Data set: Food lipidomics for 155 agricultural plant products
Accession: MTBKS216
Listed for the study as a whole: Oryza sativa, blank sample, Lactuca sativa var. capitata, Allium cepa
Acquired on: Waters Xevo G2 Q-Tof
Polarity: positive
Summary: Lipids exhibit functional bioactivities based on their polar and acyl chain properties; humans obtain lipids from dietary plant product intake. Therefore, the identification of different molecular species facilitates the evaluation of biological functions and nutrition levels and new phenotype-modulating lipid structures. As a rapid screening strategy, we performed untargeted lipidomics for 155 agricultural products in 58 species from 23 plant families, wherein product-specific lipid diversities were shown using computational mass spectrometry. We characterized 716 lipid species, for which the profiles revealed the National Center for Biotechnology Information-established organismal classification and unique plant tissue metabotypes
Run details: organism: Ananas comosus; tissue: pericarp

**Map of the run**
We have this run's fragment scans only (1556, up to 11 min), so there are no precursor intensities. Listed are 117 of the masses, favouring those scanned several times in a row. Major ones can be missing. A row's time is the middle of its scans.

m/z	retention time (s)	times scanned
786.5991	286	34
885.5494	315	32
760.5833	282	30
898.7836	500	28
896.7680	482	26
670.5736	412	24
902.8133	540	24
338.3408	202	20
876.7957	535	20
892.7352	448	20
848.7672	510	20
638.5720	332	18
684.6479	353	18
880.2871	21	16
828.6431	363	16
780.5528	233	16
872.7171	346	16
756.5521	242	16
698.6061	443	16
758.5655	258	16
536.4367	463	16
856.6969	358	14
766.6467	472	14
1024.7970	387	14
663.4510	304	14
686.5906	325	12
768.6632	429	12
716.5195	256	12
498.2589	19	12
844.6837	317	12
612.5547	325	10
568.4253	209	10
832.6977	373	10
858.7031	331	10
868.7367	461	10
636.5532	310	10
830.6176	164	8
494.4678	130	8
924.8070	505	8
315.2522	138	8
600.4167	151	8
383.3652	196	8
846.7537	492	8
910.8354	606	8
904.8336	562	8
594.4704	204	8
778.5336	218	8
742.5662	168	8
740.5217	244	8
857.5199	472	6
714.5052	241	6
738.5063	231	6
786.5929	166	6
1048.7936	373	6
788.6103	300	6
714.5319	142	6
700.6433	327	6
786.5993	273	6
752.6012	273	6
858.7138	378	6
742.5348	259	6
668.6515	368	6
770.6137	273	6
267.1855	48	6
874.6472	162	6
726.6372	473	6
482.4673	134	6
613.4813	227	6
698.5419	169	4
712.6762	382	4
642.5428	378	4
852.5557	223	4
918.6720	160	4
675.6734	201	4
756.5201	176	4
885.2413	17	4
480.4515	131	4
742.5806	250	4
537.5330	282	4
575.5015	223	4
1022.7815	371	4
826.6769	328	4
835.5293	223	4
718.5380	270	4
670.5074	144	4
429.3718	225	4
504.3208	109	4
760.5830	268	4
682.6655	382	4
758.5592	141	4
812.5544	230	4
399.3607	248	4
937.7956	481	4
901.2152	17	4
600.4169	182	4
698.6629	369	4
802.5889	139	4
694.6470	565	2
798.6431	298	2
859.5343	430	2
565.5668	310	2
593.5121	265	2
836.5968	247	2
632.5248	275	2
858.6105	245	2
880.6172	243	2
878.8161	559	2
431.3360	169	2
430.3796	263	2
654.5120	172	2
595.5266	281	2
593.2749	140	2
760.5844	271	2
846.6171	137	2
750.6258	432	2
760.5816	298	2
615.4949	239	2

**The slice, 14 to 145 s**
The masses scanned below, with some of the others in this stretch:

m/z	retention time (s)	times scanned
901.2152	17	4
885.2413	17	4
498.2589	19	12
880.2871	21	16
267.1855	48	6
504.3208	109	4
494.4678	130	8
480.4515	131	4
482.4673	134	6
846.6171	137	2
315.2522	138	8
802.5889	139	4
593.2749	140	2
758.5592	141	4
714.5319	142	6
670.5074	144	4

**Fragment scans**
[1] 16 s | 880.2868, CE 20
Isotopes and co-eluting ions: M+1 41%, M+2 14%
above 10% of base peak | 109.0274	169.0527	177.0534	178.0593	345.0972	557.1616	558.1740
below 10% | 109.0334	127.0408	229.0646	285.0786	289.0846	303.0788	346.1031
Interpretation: Ion formula C40H50NO21+; adduct and structure open. Confidence 0.98. Class: Carboxylic acids and derivatives.
Peak formulas, by exact mass: m/z 558.1740 C28H30O12+• | m/z 557.1616 C28H29O12+ | m/z 345.0972 C18H17O7+ | m/z 289.0846 C19H13O3+ | m/z 229.0646 C17H9O+ | m/z 177.0534 C10H9O3+ | m/z 169.0527 C11H7NO+• | m/z 109.0274 C6H5O2+

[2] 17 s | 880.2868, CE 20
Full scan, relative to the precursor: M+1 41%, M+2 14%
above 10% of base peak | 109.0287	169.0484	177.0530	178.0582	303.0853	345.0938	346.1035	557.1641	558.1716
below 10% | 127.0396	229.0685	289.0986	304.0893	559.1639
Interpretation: Ion formula C40H50NO21+; adduct and structure open.

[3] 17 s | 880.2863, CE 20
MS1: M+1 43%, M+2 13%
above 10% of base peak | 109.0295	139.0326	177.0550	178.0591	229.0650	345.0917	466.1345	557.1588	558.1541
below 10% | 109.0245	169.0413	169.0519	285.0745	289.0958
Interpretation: Ion formula C40H50NO21+; adduct and structure open. Confidence 0.98. Class: Carboxylic acids and derivatives.
Peak formulas, by exact mass: m/z 558.1541 C16H32NO20+ | m/z 466.1345 C21H24NO11+ | m/z 345.0917 C25H13O2+ | m/z 285.0745 C16H13O5+ | m/z 229.0650 C17H9O+ | m/z 177.0550 C10H9O3+ | m/z 109.0295 C6H5O2+

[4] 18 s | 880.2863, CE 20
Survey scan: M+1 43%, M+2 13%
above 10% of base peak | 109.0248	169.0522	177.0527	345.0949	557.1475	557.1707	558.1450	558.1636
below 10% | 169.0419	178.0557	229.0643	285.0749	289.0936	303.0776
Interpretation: Ion formula C40H50NO21+; adduct and structure open. Confidence 0.98. Class: Carboxylic acids and derivatives.
Peak formulas, by exact mass: m/z 558.1450 C23H28NO15+ | m/z 557.1707 C21H33O17+ | m/z 557.1475 C24H29O15+ | m/z 345.0949 C18H17O7+ | m/z 289.0936 C12H17O8+ | m/z 285.0749 C16H13O5+ | m/z 229.0643 C17H9O+ | m/z 169.0522 C11H7NO+•

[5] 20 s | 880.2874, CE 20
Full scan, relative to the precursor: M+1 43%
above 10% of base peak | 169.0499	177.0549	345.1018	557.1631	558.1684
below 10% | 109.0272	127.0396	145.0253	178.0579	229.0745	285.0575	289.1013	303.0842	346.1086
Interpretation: COc1cc(C=CC(=O)OCC2OC(COC(C)=O)(OC3OC(COC(C)=O)C(OC(C)=O)C(O)C3OC(C)=O)C(OC(=O)C=Cc3ccc(O)c(OC)c3)C2O)ccc1O or a close isomer (C40H46O21, [M+NH4]+). Confidence 0.97. Class: Carboxylic acids and derivatives.
Peak formulas, by exact mass: m/z 557.1631 C28H29O12+ | m/z 346.1086 C21H16NO4+ | m/z 345.1018 C11H21O12+ | m/z 303.0842 C16H15O6+ | m/z 177.0549 C10H9O3+ | m/z 169.0499 C8H9O4+ | m/z 127.0396 C6H7O3+
Chance of each structure for C40H46O21 [M+NH4]+: COc1cc(C=CC(=O)OCC2OC(COC(C)=O)(OC3OC(COC(C)=O)C(OC(C)=O)C(O)C3OC(C)=O)C(OC(=O)C=Cc3ccc(O)c(OC)c3)C2O)ccc1O 0.41 | COc1cc(C=CC(=O)OCC2OC(COC(C)=O)(OC3OC(COC(C)=O)C(O)C(OC(C)=O)C3OC(C)=O)C(OC(=O)C=Cc3ccc(O)c(OC)c3)C2O)ccc1O 0.23 | COc1cc(C=CC(=O)OCC2OC(COC(C)=O)(OC3OC(COC(C)=O)C(OC(C)=O)C(OC(C)=O)C3O)C(OC(=O)C=Cc3ccc(O)c(OC)c3)C2O)ccc1O 0.17 | none of these 0.19

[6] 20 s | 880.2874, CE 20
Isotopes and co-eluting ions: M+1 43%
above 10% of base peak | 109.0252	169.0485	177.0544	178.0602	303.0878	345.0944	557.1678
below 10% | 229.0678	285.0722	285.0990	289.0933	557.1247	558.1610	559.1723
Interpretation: COc1cc(C=CC(=O)OCC2OC(COC(C)=O)(OC3OC(COC(C)=O)C(OC(C)=O)C(O)C3OC(C)=O)C(OC(=O)C=Cc3ccc(O)c(OC)c3)C2O)ccc1O or a close isomer (C40H46O21, [M+NH4]+). Confidence 0.97. Class: Carboxylic acids and derivatives.
Peak formulas, by exact mass: m/z 559.1723 C17H35O20+ | m/z 558.1610 C27H28NO12+ | m/z 345.0944 C18H17O7+ | m/z 303.0878 C16H15O6+ | m/z 289.0933 C12H17O8+ | m/z 177.0544 C10H9O3+ | m/z 169.0485 C8H9O4+
Chance of each structure for C40H46O21 [M+NH4]+: COc1cc(C=CC(=O)OCC2OC(COC(C)=O)(OC3OC(COC(C)=O)C(OC(C)=O)C(O)C3OC(C)=O)C(OC(=O)C=Cc3ccc(O)c(OC)c3)C2O)ccc1O 0.41 | COc1cc(C=CC(=O)OCC2OC(COC(C)=O)(OC3OC(COC(C)=O)C(O)C(OC(C)=O)C3OC(C)=O)C(OC(=O)C=Cc3ccc(O)c(OC)c3)C2O)ccc1O 0.23 | COc1cc(C=CC(=O)OCC2OC(COC(C)=O)(OC3OC(COC(C)=O)C(OC(C)=O)C(OC(C)=O)C3O)C(OC(=O)C=Cc3ccc(O)c(OC)c3)C2O)ccc1O 0.17 | none of these 0.19

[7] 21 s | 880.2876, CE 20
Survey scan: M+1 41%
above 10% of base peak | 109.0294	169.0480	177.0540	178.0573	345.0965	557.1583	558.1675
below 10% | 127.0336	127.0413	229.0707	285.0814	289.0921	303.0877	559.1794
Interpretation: COc1cc(C=CC(=O)OCC2OC(COC(C)=O)(OC3OC(COC(C)=O)C(OC(C)=O)C(O)C3OC(C)=O)C(OC(=O)C=Cc3ccc(O)c(OC)c3)C2O)ccc1O or a close isomer (C40H46O21, [M+NH4]+). Confidence 0.98. Class: Carboxylic acids and derivatives.
Peak formulas, by exact mass: m/z 558.1675 C20H32NO17+ | m/z 557.1583 C17H33O20+ | m/z 345.0965 C18H17O7+ | m/z 303.0877 C16H15O6+ | m/z 289.0921 C12H17O8+ | m/z 229.0707 C10H13O6+ | m/z 177.0540 C10H9O3+ | m/z 109.0294 C6H5O2+
Chance of each structure for C40H46O21 [M+NH4]+: COc1cc(C=CC(=O)OCC2OC(COC(C)=O)(OC3OC(COC(C)=O)C(OC(C)=O)C(O)C3OC(C)=O)C(OC(=O)C=Cc3ccc(O)c(OC)c3)C2O)ccc1O 0.42 | COc1cc(C=CC(=O)OCC2OC(COC(C)=O)(OC3OC(COC(C)=O)C(O)C(OC(C)=O)C3OC(C)=O)C(OC(=O)C=Cc3ccc(O)c(OC)c3)C2O)ccc1O 0.23 | COc1cc(C=CC(=O)OCC2OC(COC(C)=O)(OC3OC(COC(C)=O)C(OC(C)=O)C(OC(C)=O)C3O)C(OC(=O)C=Cc3ccc(O)c(OC)c3)C2O)ccc1O 0.17 | none of these 0.18

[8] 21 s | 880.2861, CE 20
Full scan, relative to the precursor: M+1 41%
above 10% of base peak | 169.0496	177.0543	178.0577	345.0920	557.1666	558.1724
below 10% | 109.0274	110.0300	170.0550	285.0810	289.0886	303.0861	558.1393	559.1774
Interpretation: COc1cc(C=CC(=O)OCC2OC(COC(C)=O)(OC3OC(COC(C)=O)C(OC(C)=O)C(O)C3OC(C)=O)C(OC(=O)C=Cc3ccc(O)c(OC)c3)C2O)ccc1O or a close isomer (C40H46O21, [M+NH4]+). Confidence 0.98. Class: Carboxylic acids and derivatives.
Peak formulas, by exact mass: m/z 557.1666 C28H29O12+ | m/z 345.0920 C25H13O2+ | m/z 303.0861 C16H15O6+ | m/z 285.0810 C9H17O10+ | m/z 177.0543 C10H9O3+ | m/z 169.0496 C8H9O4+ | m/z 109.0274 C6H5O2+
Chance of each structure for C40H46O21 [M+NH4]+: COc1cc(C=CC(=O)OCC2OC(COC(C)=O)(OC3OC(COC(C)=O)C(OC(C)=O)C(O)C3OC(C)=O)C(OC(=O)C=Cc3ccc(O)c(OC)c3)C2O)ccc1O 0.42 | COc1cc(C=CC(=O)OCC2OC(COC(C)=O)(OC3OC(COC(C)=O)C(O)C(OC(C)=O)C3OC(C)=O)C(OC(=O)C=Cc3ccc(O)c(OC)c3)C2O)ccc1O 0.23 | COc1cc(C=CC(=O)OCC2OC(COC(C)=O)(OC3OC(COC(C)=O)C(OC(C)=O)C(OC(C)=O)C3O)C(OC(=O)C=Cc3ccc(O)c(OC)c3)C2O)ccc1O 0.17 | none of these 0.18

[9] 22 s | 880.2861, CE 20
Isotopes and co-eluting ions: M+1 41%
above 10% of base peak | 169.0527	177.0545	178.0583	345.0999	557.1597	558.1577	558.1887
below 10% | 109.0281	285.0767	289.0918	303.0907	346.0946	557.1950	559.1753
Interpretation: Ion formula C40H50NO21+; adduct and structure open. Confidence 0.98. Class: Carboxylic acids and derivatives.
Peak formulas, by exact mass: m/z 558.1887 C17H36NO19+ | m/z 346.0946 C17H16NO7+ | m/z 345.0999 C21H15NO4+• | m/z 303.0907 C9H19O11+ | m/z 289.0918 C12H17O8+ | m/z 285.0767 C16H13O5+ | m/z 177.0545 C10H9O3+ | m/z 169.0527 C11H7NO+• | m/z 109.0281 C6H5O2+

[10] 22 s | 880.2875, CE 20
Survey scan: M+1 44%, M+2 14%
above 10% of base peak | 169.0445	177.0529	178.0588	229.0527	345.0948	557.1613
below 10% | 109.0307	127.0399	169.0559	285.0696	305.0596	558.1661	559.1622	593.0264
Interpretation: Ion formula C40H50NO21+; adduct and structure open.

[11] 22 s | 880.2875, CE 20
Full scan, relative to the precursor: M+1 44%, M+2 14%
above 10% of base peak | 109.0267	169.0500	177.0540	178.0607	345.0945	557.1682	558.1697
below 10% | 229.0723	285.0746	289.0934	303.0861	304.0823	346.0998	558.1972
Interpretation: COc1cc(C=CC(=O)OCC2OC(COC(C)=O)(OC3OC(COC(C)=O)C(OC(C)=O)C(O)C3OC(C)=O)C(OC(=O)C=Cc3ccc(O)c(OC)c3)C2O)ccc1O or a close isomer (C40H46O21, [M+NH4]+). Confidence 0.97. Class: Carboxylic acids and derivatives.
Peak formulas, by exact mass: m/z 558.1972 C28H32NO11+ | m/z 345.0945 C18H17O7+ | m/z 304.0823 C15H14NO6+ | m/z 303.0861 C16H15O6+ | m/z 289.0934 C12H17O8+ | m/z 285.0746 C16H13O5+ | m/z 229.0723 C10H13O6+ | m/z 177.0540 C10H9O3+ | m/z 169.0500 C8H9O4+
Chance of each structure for C40H46O21 [M+NH4]+: COc1cc(C=CC(=O)OCC2OC(COC(C)=O)(OC3OC(COC(C)=O)C(OC(C)=O)C(O)C3OC(C)=O)C(OC(=O)C=Cc3ccc(O)c(OC)c3)C2O)ccc1O 0.41 | COc1cc(C=CC(=O)OCC2OC(COC(C)=O)(OC3OC(COC(C)=O)C(O)C(OC(C)=O)C3OC(C)=O)C(OC(=O)C=Cc3ccc(O)c(OC)c3)C2O)ccc1O 0.23 | COc1cc(C=CC(=O)OCC2OC(COC(C)=O)(OC3OC(COC(C)=O)C(OC(C)=O)C(OC(C)=O)C3O)C(OC(=O)C=Cc3ccc(O)c(OC)c3)C2O)ccc1O 0.17 | none of these 0.19

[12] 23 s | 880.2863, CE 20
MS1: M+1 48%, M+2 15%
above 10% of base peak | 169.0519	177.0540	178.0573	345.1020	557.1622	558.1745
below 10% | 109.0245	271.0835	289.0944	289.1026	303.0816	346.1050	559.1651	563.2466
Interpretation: Ion formula C40H50NO21+; adduct and structure open. Confidence 1.00. Class: Carboxylic acids and derivatives.
Peak formulas, by exact mass: m/z 558.1745 C28H30O12+• | m/z 557.1622 C28H29O12+ | m/z 345.1020 C11H21O12+ | m/z 177.0540 C10H9O3+ | m/z 169.0519 C11H7NO+•

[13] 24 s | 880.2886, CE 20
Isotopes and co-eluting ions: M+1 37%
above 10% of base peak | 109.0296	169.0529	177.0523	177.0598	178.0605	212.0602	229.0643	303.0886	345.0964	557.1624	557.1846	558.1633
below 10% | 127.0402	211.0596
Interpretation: Ion formula C40H50NO21+; adduct and structure open.

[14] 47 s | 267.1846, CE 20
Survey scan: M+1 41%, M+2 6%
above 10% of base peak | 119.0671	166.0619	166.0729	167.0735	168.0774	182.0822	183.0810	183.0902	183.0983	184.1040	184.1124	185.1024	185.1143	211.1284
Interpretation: Ion C18H23N2+, likely [M+H]+ of C18H22N2; structure open. Some main peaks are unassigned, so the spectrum may be mixed.

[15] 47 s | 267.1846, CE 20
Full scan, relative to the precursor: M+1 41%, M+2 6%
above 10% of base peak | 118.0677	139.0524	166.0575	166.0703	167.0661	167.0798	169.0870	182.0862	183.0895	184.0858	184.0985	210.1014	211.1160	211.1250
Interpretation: Best ion formula, uncertain: C18H23N2+. Some main peaks are unassigned, so the spectrum may be mixed.

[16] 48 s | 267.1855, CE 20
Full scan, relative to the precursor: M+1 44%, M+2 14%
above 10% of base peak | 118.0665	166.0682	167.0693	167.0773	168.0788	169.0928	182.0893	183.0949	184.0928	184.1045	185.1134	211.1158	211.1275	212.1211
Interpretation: Ion formula C18H23N2+; adduct and structure open. A better scan would help confirm this. Some main peaks are unassigned, so the spectrum may be mixed.

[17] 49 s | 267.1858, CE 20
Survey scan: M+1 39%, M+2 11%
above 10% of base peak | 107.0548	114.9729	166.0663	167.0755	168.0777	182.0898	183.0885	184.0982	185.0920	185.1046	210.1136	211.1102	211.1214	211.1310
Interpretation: Best ion formula, uncertain: C18H23N2+. Some main peaks are unassigned, so the spectrum may be mixed.

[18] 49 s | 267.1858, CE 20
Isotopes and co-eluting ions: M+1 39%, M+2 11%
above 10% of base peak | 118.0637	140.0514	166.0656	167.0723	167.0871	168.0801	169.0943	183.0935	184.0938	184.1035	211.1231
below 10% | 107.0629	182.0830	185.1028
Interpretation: Best ion formula, uncertain: C18H23N2+.

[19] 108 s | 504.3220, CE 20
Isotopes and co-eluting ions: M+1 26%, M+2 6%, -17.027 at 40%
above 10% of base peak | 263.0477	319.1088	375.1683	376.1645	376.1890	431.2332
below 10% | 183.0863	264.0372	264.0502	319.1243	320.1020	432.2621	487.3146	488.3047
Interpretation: Ion C29H47NO4P+, likely [M+NH4]+ of C29H43O4P; structure open. Another ion of the same compound would help confirm this. Confidence 0.75.
Peak formulas, by exact mass: m/z 431.2332 C25H36O4P+ loss of C4H11N | m/z 319.1088 C17H20O4P+

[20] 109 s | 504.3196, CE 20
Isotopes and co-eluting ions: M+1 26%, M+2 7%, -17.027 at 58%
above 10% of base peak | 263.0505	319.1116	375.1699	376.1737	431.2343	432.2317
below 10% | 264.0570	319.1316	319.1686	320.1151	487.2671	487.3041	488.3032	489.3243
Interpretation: Tentatively CC(C)(C)c1cc2c(c(C(C)(C)C)c1)OP(=O)(O)Oc1c(cc(C(C)(C)C)cc1C(C)(C)C)C2 (C29H43O4P, [M+NH4]+). Confidence 0.60.
Peak formulas, by exact mass: m/z 432.2317 C24H35NO4P+ loss of C5H12 | m/z 431.2343 C25H36O4P+ loss of C4H11N | m/z 375.1699 C21H28O4P+ | m/z 319.1116 C17H20O4P+
Chance of each structure for C29H43O4P [M+NH4]+: CC(C)(C)c1cc2c(c(C(C)(C)C)c1)OP(=O)(O)Oc1c(cc(C(C)(C)C)cc1C(C)(C)C)C2 0.60 | none of these 0.40

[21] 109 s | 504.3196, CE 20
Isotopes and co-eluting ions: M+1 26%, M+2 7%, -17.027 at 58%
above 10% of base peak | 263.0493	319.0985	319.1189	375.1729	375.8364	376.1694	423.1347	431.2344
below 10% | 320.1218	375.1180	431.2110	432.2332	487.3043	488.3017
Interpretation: Best ion formula, uncertain: C29H47NO4P+. Confidence 0.55.
Peak formulas, by exact mass: m/z 431.2344 C25H36O4P+ loss of C4H11N | m/z 376.1694 C20H27NO4P+ | m/z 375.1729 C21H28O4P+

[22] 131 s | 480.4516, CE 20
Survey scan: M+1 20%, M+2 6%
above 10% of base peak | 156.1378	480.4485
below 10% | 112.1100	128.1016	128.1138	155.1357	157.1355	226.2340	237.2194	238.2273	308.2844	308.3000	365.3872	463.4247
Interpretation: Tentative formulas, best first: C29H58N3O2+ 0.65. If right, neutral C29H57N3O2, [M+H]+. If C29H58N3O2+: fragments: 463.4247 C29H55N2O2+, 156.1378 C9H18NO+.

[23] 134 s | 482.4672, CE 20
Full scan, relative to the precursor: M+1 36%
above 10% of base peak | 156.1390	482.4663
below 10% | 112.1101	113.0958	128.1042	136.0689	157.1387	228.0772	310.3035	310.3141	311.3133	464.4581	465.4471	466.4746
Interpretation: Tentative formulas, best first: C29H60N3O2+ 0.74. If right, neutral C29H59N3O2, [M+H]+. If C29H60N3O2+: fragments: 464.4581 C29H58N3O+, 156.1390 C9H18NO+.

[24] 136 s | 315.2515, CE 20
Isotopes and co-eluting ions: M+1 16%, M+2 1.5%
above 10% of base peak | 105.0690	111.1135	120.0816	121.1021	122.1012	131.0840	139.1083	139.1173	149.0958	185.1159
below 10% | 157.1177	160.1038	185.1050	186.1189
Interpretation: Low-mass fragments fit 120.0816 C8H10N+.

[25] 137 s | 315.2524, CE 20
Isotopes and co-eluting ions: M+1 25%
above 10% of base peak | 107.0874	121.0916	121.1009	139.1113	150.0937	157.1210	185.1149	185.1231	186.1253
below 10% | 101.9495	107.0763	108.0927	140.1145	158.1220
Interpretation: Ion C18H35O4+, likely [M+H]+ of C18H34O4; structure open. Confidence 0.77. Class: Fatty Acyls.
Peak formulas, by exact mass: m/z 139.1113 C9H15O+ | m/z 121.1009 C9H13+
Chance of each structure for C18H34O4 [M+H]+: Dibutyl sebacate, CCCCOC(=O)CCCCCCCCC(=O)OCCCC 0.26 | 10-octoxy-10-oxodecanoic acid, CCCCCCCCOC(=O)CCCCCCCCC(=O)O 0.05 | none of these 0.69

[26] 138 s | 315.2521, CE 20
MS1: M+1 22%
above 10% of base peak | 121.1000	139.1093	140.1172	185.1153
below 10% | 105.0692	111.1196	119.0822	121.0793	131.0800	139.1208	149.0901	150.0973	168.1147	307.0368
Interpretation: Ion formula C18H35O4+; adduct and structure open. A better scan would help confirm this. Some main peaks are unassigned, so the spectrum may be mixed.

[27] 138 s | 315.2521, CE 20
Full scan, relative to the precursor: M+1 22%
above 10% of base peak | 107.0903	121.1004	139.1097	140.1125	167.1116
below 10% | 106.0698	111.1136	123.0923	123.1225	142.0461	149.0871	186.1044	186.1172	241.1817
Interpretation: Ion C18H35O4+, likely [M+H]+ of C18H34O4; structure open. Some main peaks are unassigned, so the spectrum may be mixed.

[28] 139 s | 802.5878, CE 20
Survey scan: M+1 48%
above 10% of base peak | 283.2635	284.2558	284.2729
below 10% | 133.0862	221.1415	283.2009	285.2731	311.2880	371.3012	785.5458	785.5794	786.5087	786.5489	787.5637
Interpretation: Tentatively CCCCCCCCCCCCCCCC(=O)OCCOCCOCCOCCOCCOCCOCCOCCOCCOCCOCCOCCO or a related isomer (C40H80O14, [M+NH4]+). Confidence 0.67. Class: Fatty Acyls. A better scan would help confirm this.
Peak formulas, by exact mass: m/z 283.2635 C18H35O2+ | m/z 133.0862 C6H13O3+

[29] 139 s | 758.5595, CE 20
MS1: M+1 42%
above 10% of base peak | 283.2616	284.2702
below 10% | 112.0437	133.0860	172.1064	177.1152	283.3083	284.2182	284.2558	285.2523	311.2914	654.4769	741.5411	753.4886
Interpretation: [M+NH4]+ of C38H76O13; probably CCCCCCCCCCCCCCCC(=O)OCCOCCOCCOCCOCCOCCOCCOCCOCCOCCOCCO or a near isomer. Confidence 0.70.
Peak formulas, by exact mass: m/z 283.2616 C18H35O2+ | m/z 133.0860 C6H13O3+

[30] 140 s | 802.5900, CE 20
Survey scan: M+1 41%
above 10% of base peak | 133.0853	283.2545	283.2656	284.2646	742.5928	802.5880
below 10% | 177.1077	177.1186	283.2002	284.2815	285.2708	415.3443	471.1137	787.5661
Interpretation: Ion formula C40H84NO14+; adduct and structure open. A better scan would help confirm this.

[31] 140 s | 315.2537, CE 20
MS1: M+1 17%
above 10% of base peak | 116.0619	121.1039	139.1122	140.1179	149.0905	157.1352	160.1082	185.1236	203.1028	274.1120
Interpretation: Ion formula C18H35O4+; adduct and structure open. A better scan would help confirm this. Some main peaks are unassigned, so the spectrum may be mixed.

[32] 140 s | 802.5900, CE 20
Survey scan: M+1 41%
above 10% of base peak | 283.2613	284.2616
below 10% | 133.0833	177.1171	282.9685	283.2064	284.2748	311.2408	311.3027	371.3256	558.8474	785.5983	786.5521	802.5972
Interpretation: Tentatively CCCCCCCCCCCCCCCC(=O)OCCOCCOCCOCCOCCOCCOCCOCCOCCOCCOCCOCCO or a related isomer (C40H80O14, [M+NH4]+). Confidence 0.67. Class: Fatty Acyls. A better scan would help confirm this.
Peak formulas, by exact mass: m/z 802.5972 precursor | m/z 283.2613 C18H35O2+

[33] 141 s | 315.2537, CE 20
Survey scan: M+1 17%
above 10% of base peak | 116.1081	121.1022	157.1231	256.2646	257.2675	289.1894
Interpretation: Ion formula C18H35O4+; adduct and structure open. A better scan would help confirm this. Some main peaks are unassigned, so the spectrum may be mixed.

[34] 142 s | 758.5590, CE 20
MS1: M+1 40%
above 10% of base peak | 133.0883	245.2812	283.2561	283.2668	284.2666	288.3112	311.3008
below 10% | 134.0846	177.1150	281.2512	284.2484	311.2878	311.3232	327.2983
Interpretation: Ion formula C38H80NO13+; adduct and structure open. A better scan would help confirm this. Some main peaks are unassigned, so the spectrum may be mixed.

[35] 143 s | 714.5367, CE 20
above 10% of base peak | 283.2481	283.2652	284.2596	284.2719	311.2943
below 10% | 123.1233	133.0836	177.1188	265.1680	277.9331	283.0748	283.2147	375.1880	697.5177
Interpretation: Tentatively CCCCCCCCCCCCCCCC(=O)OCCOCCOCCOCCOCCOCCOCCOCCOCCOCCO or a related isomer (C36H72O12, [M+NH4]+). Confidence 0.69. Class: Fatty Acyls. A better scan would help confirm this.
Peak formulas, by exact mass: m/z 311.2943 C20H39O2+ | m/z 284.2596 C17H34NO2+ | m/z 283.2652 C18H35O2+

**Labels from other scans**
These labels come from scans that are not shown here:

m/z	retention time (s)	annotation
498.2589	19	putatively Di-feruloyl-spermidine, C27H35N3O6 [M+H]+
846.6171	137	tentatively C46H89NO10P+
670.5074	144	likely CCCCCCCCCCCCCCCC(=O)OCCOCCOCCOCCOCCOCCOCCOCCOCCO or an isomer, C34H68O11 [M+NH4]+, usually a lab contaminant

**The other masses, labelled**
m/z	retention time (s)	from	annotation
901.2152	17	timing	probably [M+K]+ of the molecule that gives 880.2871 (C40H46O21)
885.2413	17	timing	probably [M+Na]+ of the molecule that gives 880.2871 (C40H46O21)
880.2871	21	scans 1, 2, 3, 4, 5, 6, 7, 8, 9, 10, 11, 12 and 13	COc1cc(C=CC(=O)OCC2OC(COC(C)=O)(OC3OC(COC(C)=O)C(OC(C)=O)C(O)C3OC(C)=O)C(OC(=O)C=Cc3ccc(O)c(OC)c3)C2O)ccc1O or an isomer, C40H46O21 [M+NH4]+
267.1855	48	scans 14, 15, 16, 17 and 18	probably C18H22N2 [M+H]+ (the spectrum may be mixed)
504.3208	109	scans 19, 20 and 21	tentatively CC(C)(C)c1cc2c(c(C(C)(C)C)c1)OP(=O)(O)Oc1c(cc(C(C)(C)C)cc1C(C)(C)C)C2, C29H43O4P [M+NH4]+, usually a lab contaminant
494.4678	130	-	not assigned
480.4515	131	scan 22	not assigned
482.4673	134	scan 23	not assigned
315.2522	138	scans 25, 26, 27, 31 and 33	probably C18H34O4 [M+H]+
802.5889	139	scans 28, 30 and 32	tentatively CCCCCCCCCCCCCCCC(=O)OCCOCCOCCOCCOCCOCCOCCOCCOCCOCCOCCOCCO or an isomer, C40H80O14 [M+NH4]+, usually a lab contaminant
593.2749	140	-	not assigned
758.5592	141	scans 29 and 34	likely CCCCCCCCCCCCCCCC(=O)OCCOCCOCCOCCOCCOCCOCCOCCOCCOCCOCCO or an isomer, C38H76O13 [M+NH4]+, usually a lab contaminant
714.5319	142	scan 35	tentatively CCCCCCCCCCCCCCCC(=O)OCCOCCOCCOCCOCCOCCOCCOCCOCCOCCO or an isomer, C36H72O12 [M+NH4]+, usually a lab contaminant

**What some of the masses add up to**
- At 21 s, 3 masses probably come from one molecule, COc1cc(C=CC(=O)OCC2OC(COC(C)=O)(OC3OC(COC(C)=O)C(OC(C)=O)C(O)C3OC(C)=O)C(OC(=O)C=Cc3ccc(O)c(OC)c3)C2O)ccc1O or an isomer (C40H46O21): 880.2871 [M+NH4]+, 885.2413 [M+Na]+ and 901.2152 [M+K]+.